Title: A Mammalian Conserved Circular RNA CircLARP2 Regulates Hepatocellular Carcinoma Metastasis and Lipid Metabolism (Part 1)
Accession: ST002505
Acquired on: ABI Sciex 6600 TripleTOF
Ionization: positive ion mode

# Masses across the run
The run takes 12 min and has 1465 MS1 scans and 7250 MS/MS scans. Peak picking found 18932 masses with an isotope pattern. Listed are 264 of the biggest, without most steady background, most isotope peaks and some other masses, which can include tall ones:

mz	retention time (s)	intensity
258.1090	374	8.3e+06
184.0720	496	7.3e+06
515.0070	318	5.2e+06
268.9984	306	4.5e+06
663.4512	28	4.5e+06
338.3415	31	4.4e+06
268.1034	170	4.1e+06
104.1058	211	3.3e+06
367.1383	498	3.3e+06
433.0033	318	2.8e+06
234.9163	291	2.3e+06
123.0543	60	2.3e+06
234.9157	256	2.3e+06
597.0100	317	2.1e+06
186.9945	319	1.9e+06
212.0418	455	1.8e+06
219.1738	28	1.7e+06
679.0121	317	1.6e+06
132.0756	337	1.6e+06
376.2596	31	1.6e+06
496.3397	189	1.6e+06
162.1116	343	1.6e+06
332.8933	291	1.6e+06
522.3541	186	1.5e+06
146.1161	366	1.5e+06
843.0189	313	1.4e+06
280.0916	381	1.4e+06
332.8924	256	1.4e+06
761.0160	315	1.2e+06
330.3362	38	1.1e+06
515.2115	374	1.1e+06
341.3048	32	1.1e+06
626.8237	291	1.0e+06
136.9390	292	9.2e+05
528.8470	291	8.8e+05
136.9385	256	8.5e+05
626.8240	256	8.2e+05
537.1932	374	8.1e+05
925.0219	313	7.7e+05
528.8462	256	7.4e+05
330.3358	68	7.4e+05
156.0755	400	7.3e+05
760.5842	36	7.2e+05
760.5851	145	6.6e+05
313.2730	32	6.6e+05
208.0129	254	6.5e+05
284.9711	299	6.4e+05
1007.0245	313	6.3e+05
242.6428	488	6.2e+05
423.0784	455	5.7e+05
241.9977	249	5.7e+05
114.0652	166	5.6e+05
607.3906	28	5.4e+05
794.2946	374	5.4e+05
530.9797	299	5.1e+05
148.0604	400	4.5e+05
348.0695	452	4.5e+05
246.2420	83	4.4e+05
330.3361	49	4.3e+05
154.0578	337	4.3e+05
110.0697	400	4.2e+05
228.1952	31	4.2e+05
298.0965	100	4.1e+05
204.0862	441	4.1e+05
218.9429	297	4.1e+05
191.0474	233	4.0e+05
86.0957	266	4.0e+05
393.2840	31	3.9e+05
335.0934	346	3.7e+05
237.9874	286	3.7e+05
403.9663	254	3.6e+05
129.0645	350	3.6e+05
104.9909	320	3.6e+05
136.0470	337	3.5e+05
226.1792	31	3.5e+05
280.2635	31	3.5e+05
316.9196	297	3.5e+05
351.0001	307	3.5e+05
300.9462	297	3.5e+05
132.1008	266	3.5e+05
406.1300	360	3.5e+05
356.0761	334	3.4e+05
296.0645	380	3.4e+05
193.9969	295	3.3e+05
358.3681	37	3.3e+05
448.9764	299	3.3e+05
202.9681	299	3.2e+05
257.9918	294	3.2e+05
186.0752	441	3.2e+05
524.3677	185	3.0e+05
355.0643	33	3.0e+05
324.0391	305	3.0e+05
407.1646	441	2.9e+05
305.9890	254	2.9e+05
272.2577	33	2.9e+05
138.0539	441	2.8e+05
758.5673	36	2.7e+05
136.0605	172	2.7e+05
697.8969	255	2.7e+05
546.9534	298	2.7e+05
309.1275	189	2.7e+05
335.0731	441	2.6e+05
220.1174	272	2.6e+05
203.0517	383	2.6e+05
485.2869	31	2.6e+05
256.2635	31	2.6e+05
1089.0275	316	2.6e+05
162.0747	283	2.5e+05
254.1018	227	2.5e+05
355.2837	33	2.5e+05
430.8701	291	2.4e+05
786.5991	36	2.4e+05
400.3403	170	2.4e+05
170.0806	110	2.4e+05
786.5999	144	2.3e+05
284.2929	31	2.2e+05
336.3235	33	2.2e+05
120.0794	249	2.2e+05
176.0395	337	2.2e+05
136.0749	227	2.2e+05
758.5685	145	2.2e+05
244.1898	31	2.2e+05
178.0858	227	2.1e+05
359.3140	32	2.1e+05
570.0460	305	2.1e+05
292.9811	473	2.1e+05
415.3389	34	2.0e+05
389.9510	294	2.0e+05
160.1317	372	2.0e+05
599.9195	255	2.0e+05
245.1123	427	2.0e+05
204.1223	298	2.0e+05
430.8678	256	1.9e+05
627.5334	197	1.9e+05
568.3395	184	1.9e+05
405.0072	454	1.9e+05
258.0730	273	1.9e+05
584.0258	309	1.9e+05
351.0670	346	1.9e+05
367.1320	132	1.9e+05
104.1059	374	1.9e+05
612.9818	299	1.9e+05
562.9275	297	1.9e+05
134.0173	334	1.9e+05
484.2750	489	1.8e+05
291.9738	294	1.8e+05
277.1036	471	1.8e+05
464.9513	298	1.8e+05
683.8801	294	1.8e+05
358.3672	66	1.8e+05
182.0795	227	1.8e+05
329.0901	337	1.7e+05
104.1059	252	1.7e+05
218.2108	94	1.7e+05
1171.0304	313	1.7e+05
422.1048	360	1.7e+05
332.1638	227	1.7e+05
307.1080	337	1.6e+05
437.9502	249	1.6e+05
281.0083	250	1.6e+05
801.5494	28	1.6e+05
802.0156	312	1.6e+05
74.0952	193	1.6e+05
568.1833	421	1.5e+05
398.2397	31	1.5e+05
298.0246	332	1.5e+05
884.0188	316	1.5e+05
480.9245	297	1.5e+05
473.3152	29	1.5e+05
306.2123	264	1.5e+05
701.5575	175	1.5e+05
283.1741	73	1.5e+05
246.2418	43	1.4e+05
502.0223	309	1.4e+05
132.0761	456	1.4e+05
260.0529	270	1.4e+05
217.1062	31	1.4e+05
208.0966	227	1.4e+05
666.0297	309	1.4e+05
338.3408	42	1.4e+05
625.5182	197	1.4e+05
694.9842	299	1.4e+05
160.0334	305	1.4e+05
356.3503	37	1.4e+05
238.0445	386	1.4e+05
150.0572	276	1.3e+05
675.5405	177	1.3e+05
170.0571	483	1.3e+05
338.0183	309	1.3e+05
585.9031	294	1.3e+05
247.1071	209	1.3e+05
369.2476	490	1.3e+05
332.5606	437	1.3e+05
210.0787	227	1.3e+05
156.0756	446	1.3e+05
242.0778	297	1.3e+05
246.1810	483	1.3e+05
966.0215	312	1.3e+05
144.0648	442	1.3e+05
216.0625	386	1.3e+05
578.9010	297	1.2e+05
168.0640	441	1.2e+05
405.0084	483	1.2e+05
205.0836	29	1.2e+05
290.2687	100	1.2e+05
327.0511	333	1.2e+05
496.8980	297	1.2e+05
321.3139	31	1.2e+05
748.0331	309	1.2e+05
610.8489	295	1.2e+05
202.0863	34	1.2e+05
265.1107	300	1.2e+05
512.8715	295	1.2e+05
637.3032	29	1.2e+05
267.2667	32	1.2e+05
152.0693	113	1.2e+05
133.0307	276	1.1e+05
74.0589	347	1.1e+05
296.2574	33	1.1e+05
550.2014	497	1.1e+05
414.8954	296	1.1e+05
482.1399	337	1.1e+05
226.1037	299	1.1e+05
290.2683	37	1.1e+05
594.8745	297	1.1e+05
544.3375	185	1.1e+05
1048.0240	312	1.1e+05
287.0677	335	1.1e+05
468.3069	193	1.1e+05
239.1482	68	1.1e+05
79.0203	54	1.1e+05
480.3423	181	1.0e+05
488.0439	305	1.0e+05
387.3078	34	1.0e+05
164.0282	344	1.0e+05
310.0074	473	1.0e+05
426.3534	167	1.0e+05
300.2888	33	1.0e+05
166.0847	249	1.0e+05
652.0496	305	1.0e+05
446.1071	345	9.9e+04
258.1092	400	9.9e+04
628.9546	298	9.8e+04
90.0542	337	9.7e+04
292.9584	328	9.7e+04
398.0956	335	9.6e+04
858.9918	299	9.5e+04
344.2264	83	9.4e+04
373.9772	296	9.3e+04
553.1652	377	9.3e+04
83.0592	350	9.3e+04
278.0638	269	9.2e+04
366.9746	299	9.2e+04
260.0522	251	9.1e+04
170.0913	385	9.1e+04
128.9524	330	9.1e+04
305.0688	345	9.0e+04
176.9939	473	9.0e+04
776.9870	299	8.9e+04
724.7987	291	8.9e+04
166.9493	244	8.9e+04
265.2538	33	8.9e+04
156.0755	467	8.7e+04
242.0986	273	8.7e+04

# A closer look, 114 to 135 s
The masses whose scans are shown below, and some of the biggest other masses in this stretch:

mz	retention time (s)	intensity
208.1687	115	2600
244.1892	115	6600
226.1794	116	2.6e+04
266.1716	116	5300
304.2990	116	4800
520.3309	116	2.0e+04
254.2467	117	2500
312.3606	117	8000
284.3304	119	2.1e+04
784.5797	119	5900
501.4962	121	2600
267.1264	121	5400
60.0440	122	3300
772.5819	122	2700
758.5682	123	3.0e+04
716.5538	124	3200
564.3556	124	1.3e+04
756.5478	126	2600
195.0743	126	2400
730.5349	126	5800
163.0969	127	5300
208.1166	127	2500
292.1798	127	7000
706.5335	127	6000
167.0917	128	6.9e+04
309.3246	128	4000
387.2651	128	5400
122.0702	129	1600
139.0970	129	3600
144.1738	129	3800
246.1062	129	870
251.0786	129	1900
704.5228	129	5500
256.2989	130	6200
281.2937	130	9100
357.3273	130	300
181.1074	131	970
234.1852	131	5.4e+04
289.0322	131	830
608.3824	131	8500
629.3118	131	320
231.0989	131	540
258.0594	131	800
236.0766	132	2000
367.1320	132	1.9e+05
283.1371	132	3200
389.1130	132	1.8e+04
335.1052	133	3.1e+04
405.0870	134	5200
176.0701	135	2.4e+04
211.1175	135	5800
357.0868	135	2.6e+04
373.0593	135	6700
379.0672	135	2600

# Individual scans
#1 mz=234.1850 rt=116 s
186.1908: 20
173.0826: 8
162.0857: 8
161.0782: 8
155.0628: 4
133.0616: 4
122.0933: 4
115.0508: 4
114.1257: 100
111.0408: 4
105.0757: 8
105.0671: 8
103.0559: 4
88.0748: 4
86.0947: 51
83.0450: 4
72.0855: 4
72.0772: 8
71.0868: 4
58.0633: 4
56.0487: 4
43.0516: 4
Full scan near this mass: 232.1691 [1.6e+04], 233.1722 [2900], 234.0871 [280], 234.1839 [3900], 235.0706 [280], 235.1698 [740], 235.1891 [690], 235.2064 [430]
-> Best ion formula, uncertain: C15H24NO+. This spectrum alone may not be enough to confirm it. Much of the strong signal is not assigned to this ion.

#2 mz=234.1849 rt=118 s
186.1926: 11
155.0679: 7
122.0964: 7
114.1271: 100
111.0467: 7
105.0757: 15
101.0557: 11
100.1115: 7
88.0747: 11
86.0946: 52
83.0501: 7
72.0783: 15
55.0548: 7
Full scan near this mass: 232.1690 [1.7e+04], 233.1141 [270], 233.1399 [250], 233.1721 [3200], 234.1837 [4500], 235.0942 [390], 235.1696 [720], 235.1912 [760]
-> Fragments with one fitting formula: 114.1271 C7H16N+, 100.1115 C6H14N+, 88.0747 C4H10NO+, 83.0501 C5H7O+, 55.0548 C4H7+. Formula: undetermined. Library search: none.

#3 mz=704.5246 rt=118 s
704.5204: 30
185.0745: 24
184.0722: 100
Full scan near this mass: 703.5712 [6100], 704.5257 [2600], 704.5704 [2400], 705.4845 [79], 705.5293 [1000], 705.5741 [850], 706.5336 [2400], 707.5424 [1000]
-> Ion C38H75NO8P+, likely [M+H]+ of C38H74NO8P; structure open. Confidence 1.00. Class: Glycerophospholipids.

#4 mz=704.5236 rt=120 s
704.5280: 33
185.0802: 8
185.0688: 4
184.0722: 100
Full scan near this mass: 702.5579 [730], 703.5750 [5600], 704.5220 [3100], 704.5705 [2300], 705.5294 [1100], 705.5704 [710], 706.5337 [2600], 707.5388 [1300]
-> Fragment formulas: 185.0802 C9H13O4+, 184.0722 C5H15NO4P+. Level 3: PC 30:1 | C38H74NO8P | [M+H]+.

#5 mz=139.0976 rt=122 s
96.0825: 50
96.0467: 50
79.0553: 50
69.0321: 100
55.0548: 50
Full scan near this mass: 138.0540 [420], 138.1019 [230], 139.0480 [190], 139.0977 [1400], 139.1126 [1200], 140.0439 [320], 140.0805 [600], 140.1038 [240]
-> Ion formula C6H11N4+; adduct and structure open. May be an in-source fragment. Confidence 1.00.

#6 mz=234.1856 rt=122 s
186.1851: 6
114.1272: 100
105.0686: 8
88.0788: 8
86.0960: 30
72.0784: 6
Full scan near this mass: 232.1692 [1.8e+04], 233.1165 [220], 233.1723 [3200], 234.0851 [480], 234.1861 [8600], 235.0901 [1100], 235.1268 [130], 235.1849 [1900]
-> Candidate ion formulas, none certain: C15H24NO+, score 0.82. The first would be C15H23NO as [M+H]+. If C15H24NO+: assigned product ions: 114.1272 C7H16N+, 105.0686 C8H9+, 86.0960 C5H12N+. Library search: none.

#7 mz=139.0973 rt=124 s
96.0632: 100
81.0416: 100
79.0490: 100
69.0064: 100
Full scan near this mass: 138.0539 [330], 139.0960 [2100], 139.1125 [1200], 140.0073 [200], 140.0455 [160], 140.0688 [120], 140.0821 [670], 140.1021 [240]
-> Best ion formula, uncertain: C6H11N4+. May be an in-source fragment. Much of the strong signal is not assigned to this ion.

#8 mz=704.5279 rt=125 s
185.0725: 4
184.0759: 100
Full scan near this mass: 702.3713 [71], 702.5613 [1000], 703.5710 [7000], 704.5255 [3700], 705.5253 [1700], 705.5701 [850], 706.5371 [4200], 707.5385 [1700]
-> Ion C38H75NO8P+, likely [M+H]+ of C38H74NO8P; structure open. Confidence 0.93. Class: Glycerophospholipids.

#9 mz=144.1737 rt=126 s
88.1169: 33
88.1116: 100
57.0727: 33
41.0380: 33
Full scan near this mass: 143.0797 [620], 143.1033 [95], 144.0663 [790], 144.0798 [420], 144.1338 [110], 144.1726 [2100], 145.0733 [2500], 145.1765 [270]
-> Neutral losses: C4H8 to 88.1116. Peaks explained: 88.1116 C5H14N+, 41.0380 C3H5+. Best ion formula, uncertain: C9H22N+. Confidence 0.70.

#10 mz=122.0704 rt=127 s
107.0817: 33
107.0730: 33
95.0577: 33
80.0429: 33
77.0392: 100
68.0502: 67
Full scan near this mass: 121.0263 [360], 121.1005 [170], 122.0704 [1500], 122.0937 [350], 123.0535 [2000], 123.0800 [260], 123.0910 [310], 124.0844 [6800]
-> Best ion formula, uncertain: C6H8N3+. May be an in-source fragment.

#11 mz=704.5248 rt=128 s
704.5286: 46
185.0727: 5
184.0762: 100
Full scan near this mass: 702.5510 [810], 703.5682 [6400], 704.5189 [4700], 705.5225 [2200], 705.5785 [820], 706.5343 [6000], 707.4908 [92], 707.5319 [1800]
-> Ion C38H75NO8P+, likely [M+H]+ of C38H74NO8P; structure open. Confidence 0.99. Class: Glycerophospholipids.

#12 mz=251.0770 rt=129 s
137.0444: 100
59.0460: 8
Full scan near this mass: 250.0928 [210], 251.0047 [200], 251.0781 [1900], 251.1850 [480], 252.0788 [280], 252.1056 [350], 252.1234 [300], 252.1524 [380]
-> Ion C10H11N4O4+, likely [M+H]+ of C10H10N4O4; structure open. Confidence 0.97.
Possible structures for C10H10N4O4 [M+H]+ (probability): O=c1[nH]cnc2c1ncn2C1OC(CO)=CC1O: 7% | O=c1[nH]cnc2c1ncn2C1C=C(O)C(CO)O1 (in silico): 4% | something else: 89%

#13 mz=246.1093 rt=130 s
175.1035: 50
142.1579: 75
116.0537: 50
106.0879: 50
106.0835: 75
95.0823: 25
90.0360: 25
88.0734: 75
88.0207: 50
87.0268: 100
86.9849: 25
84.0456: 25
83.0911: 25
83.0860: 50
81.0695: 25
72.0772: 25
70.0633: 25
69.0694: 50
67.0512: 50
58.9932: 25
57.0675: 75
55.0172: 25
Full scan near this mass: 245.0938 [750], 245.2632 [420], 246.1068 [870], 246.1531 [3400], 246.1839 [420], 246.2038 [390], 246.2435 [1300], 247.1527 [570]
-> Fragments with one fitting formula: 84.0456 C4H6NO+, 83.0860 C6H11+, 69.0694 C5H9+, 55.0172 C3H3O+. Formula: undetermined. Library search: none. The spectrum may be mixed.

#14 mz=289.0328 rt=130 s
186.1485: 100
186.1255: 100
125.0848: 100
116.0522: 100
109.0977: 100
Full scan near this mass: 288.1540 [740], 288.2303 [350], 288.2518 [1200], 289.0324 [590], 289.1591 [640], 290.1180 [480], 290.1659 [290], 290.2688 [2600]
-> Elutes with scan 12, and the two masses fit one molecule, C10H10N4O4, as [M+H]+ there and [M+K]+ here. The ion is then C10H10KN4O4+.

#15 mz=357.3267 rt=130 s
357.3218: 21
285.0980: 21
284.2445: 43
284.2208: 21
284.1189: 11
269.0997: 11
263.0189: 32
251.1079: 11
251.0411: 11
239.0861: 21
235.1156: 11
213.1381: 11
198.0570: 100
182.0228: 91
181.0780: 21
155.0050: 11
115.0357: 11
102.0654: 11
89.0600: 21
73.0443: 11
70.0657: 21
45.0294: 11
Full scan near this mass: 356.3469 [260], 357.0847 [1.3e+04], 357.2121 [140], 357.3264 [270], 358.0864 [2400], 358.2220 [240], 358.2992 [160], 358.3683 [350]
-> Fragments with one fitting formula: 89.0600 C4H9O2+, 70.0657 C4H8N+. Formula: undetermined. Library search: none. The spectrum may be mixed.

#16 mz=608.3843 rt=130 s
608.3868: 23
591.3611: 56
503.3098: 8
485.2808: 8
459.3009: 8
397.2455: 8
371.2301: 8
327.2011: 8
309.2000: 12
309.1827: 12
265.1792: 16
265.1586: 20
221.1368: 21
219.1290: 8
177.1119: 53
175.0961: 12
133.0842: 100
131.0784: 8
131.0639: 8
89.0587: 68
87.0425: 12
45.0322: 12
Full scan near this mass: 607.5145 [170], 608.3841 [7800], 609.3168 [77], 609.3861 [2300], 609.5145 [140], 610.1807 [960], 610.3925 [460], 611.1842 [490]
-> Neutral losses: NH3 to 591.3611. Peaks explained: 591.3611 C26H55O14+, 177.1119 C8H17O4+, 133.0842 C6H13O3+, 89.0587 C4H9O2+. Likely HO-PEG13-OH, OCCOCCOCCOCCOCCOCCOCCOCCOCCOCCOCCOCCOCCO (C26H54O14, [M+NH4]+). Confidence 0.81. Class: Organooxygen compounds.
Possible structures for C26H54O14 [M+NH4]+ (probability): HO-PEG13-OH, OCCOCCOCCOCCOCCOCCOCCOCCOCCOCCOCCOCCOCCO: 81% | something else: 19%

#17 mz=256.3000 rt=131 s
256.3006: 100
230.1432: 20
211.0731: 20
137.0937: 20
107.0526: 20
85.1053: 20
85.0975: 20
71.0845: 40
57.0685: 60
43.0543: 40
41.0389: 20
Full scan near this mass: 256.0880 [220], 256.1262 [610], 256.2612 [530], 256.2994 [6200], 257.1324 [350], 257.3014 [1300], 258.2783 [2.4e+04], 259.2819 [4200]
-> Best ion formula, uncertain: C17H38N+. A better scan would help confirm this. Confidence 0.69.

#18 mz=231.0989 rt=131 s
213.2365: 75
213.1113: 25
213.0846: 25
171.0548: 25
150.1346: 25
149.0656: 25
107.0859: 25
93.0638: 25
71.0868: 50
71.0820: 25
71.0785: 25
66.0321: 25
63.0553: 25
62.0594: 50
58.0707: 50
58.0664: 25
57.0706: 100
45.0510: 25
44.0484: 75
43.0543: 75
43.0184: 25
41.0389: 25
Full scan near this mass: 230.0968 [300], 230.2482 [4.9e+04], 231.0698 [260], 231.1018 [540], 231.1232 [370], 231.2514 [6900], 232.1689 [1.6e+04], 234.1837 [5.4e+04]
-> Fragments with one fitting formula: 71.0868 C5H11+, 62.0594 C2H8NO+, 57.0706 C4H9+, 44.0484 C2H6N+, 43.0543 C3H7+. Formula: undetermined. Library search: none. The spectrum may be mixed.

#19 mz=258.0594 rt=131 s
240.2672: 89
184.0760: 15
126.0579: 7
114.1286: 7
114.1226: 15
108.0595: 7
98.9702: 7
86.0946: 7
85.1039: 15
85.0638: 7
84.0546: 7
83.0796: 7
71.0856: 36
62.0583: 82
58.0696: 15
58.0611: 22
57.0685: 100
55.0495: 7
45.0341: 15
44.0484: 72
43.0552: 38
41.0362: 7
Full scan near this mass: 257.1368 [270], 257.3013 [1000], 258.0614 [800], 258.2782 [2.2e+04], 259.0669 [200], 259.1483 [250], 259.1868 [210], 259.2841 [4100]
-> Fragments with one fitting formula: 84.0546 C3H6N3+, 57.0685 C4H9+, 45.0341 C2H5O+, 44.0484 C2H6N+, 43.0552 C3H7+. Formula: undetermined. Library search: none. The spectrum may be mixed.

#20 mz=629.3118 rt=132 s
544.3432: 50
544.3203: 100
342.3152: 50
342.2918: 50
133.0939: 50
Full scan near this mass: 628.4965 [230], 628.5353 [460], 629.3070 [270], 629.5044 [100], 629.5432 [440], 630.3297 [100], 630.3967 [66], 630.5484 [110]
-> Appears at about the same time as scan 16, and together they fit one molecule, C26H54O14, as [M+NH4]+ there and [M+K]+ here. The ion is then C26H54KO14+.

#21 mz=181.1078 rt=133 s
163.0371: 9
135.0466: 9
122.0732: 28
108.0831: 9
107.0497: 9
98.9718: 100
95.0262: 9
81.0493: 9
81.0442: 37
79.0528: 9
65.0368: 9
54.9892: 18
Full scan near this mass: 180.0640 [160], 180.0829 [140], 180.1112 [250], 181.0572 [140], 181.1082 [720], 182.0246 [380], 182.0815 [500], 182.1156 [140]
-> Best ion formula, uncertain: C8H13N4O+. May be an in-source fragment. Much of the strong signal is not assigned to this ion.

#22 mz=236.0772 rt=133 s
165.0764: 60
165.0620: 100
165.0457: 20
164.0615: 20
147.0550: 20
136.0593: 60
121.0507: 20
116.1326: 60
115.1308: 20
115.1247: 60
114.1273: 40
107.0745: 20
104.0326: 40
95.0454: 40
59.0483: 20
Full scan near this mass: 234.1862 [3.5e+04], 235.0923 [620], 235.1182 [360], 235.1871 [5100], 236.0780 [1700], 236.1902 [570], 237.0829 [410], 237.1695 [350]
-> Fragments with one fitting formula: 104.0326 C3H6NO3+, 59.0483 C3H7O+. Formula: undetermined. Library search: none.

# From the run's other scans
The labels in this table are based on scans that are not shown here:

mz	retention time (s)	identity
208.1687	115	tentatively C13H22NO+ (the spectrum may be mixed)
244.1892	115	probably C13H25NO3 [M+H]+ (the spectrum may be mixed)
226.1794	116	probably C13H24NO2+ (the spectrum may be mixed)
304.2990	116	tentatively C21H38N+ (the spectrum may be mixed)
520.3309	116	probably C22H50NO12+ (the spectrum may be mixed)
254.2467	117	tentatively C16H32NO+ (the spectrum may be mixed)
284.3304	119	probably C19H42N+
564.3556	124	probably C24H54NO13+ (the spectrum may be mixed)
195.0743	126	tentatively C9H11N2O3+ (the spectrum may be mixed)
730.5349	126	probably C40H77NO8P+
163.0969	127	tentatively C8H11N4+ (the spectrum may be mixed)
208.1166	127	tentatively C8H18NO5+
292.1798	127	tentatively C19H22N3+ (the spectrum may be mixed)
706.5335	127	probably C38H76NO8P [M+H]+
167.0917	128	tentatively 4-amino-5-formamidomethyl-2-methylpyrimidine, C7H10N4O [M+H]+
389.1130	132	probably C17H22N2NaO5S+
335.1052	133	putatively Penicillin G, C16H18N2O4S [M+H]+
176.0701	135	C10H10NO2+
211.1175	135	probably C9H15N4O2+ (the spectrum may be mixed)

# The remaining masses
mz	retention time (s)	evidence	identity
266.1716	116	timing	probably [M+Na]+ of the molecule that gives 244.1892 (C13H25NO3)
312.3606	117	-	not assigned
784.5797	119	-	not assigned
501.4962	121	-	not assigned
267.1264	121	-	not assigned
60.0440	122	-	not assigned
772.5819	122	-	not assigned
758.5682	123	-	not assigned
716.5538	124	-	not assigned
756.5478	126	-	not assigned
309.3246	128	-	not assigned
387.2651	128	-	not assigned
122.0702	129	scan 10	tentatively C6H8N3+
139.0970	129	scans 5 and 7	C6H11N4+
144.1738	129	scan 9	tentatively C9H22N+
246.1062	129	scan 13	not assigned
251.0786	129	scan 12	probably C10H10N4O4 [M+H]+
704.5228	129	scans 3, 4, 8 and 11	PC 30:1, C38H74NO8P [M+H]+
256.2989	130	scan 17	tentatively C17H38N+
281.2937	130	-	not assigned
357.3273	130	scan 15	not assigned
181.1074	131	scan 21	tentatively C8H13N4O+ (the spectrum may be mixed)
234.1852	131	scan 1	tentatively C15H24NO+ (the spectrum may be mixed)
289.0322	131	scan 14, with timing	probably [M+K]+ of the molecule that gives 251.0786 (C10H10N4O4)
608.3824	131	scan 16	likely HO-PEG13-OH, C26H54O14 [M+NH4]+, usually a lab contaminant
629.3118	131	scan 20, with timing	probably [M+K]+ of the molecule that gives 608.3824 (likely HO-PEG13-OH), usually a lab contaminant
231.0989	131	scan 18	not assigned
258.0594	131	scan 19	not assigned
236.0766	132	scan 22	not assigned
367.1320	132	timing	probably [M+H]+ of the molecule that gives 389.1130 (C17H22N2O5S)
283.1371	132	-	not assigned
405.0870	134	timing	probably [M+K]+ of the molecule that gives 389.1130 (C17H22N2O5S)
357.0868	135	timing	probably [M+Na]+ of the molecule that gives 335.1052 (putatively Penicillin G)
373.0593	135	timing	probably [M+K]+ of the molecule that gives 335.1052 (putatively Penicillin G)
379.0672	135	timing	probably [M+2Na-H]+ of the molecule that gives 335.1052 (putatively Penicillin G)

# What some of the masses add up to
- At 115 s, 2 masses probably come from one molecule, C13H25NO3: 244.1892 [M+H]+ and 266.1716 [M+Na]+.
- At 129 s, 2 masses probably come from one molecule, C10H10N4O4: 251.0786 [M+H]+ and 289.0322 [M+K]+.
- At 131 s, 2 masses probably come from one molecule, likely HO-PEG13-OH (C26H54O14), usually a lab contaminant: 608.3824 [M+NH4]+ and 629.3118 [M+K]+.
- At 132 s, 3 masses probably come from one molecule, C17H22N2O5S: 389.1130 [M+Na]+, 367.1320 [M+H]+ and 405.0870 [M+K]+.
- At 133 s, 4 masses probably come from one molecule, putatively Penicillin G (C16H18N2O4S): 335.1052 [M+H]+, 357.0868 [M+Na]+, 373.0593 [M+K]+ and 379.0672 [M+2Na-H]+.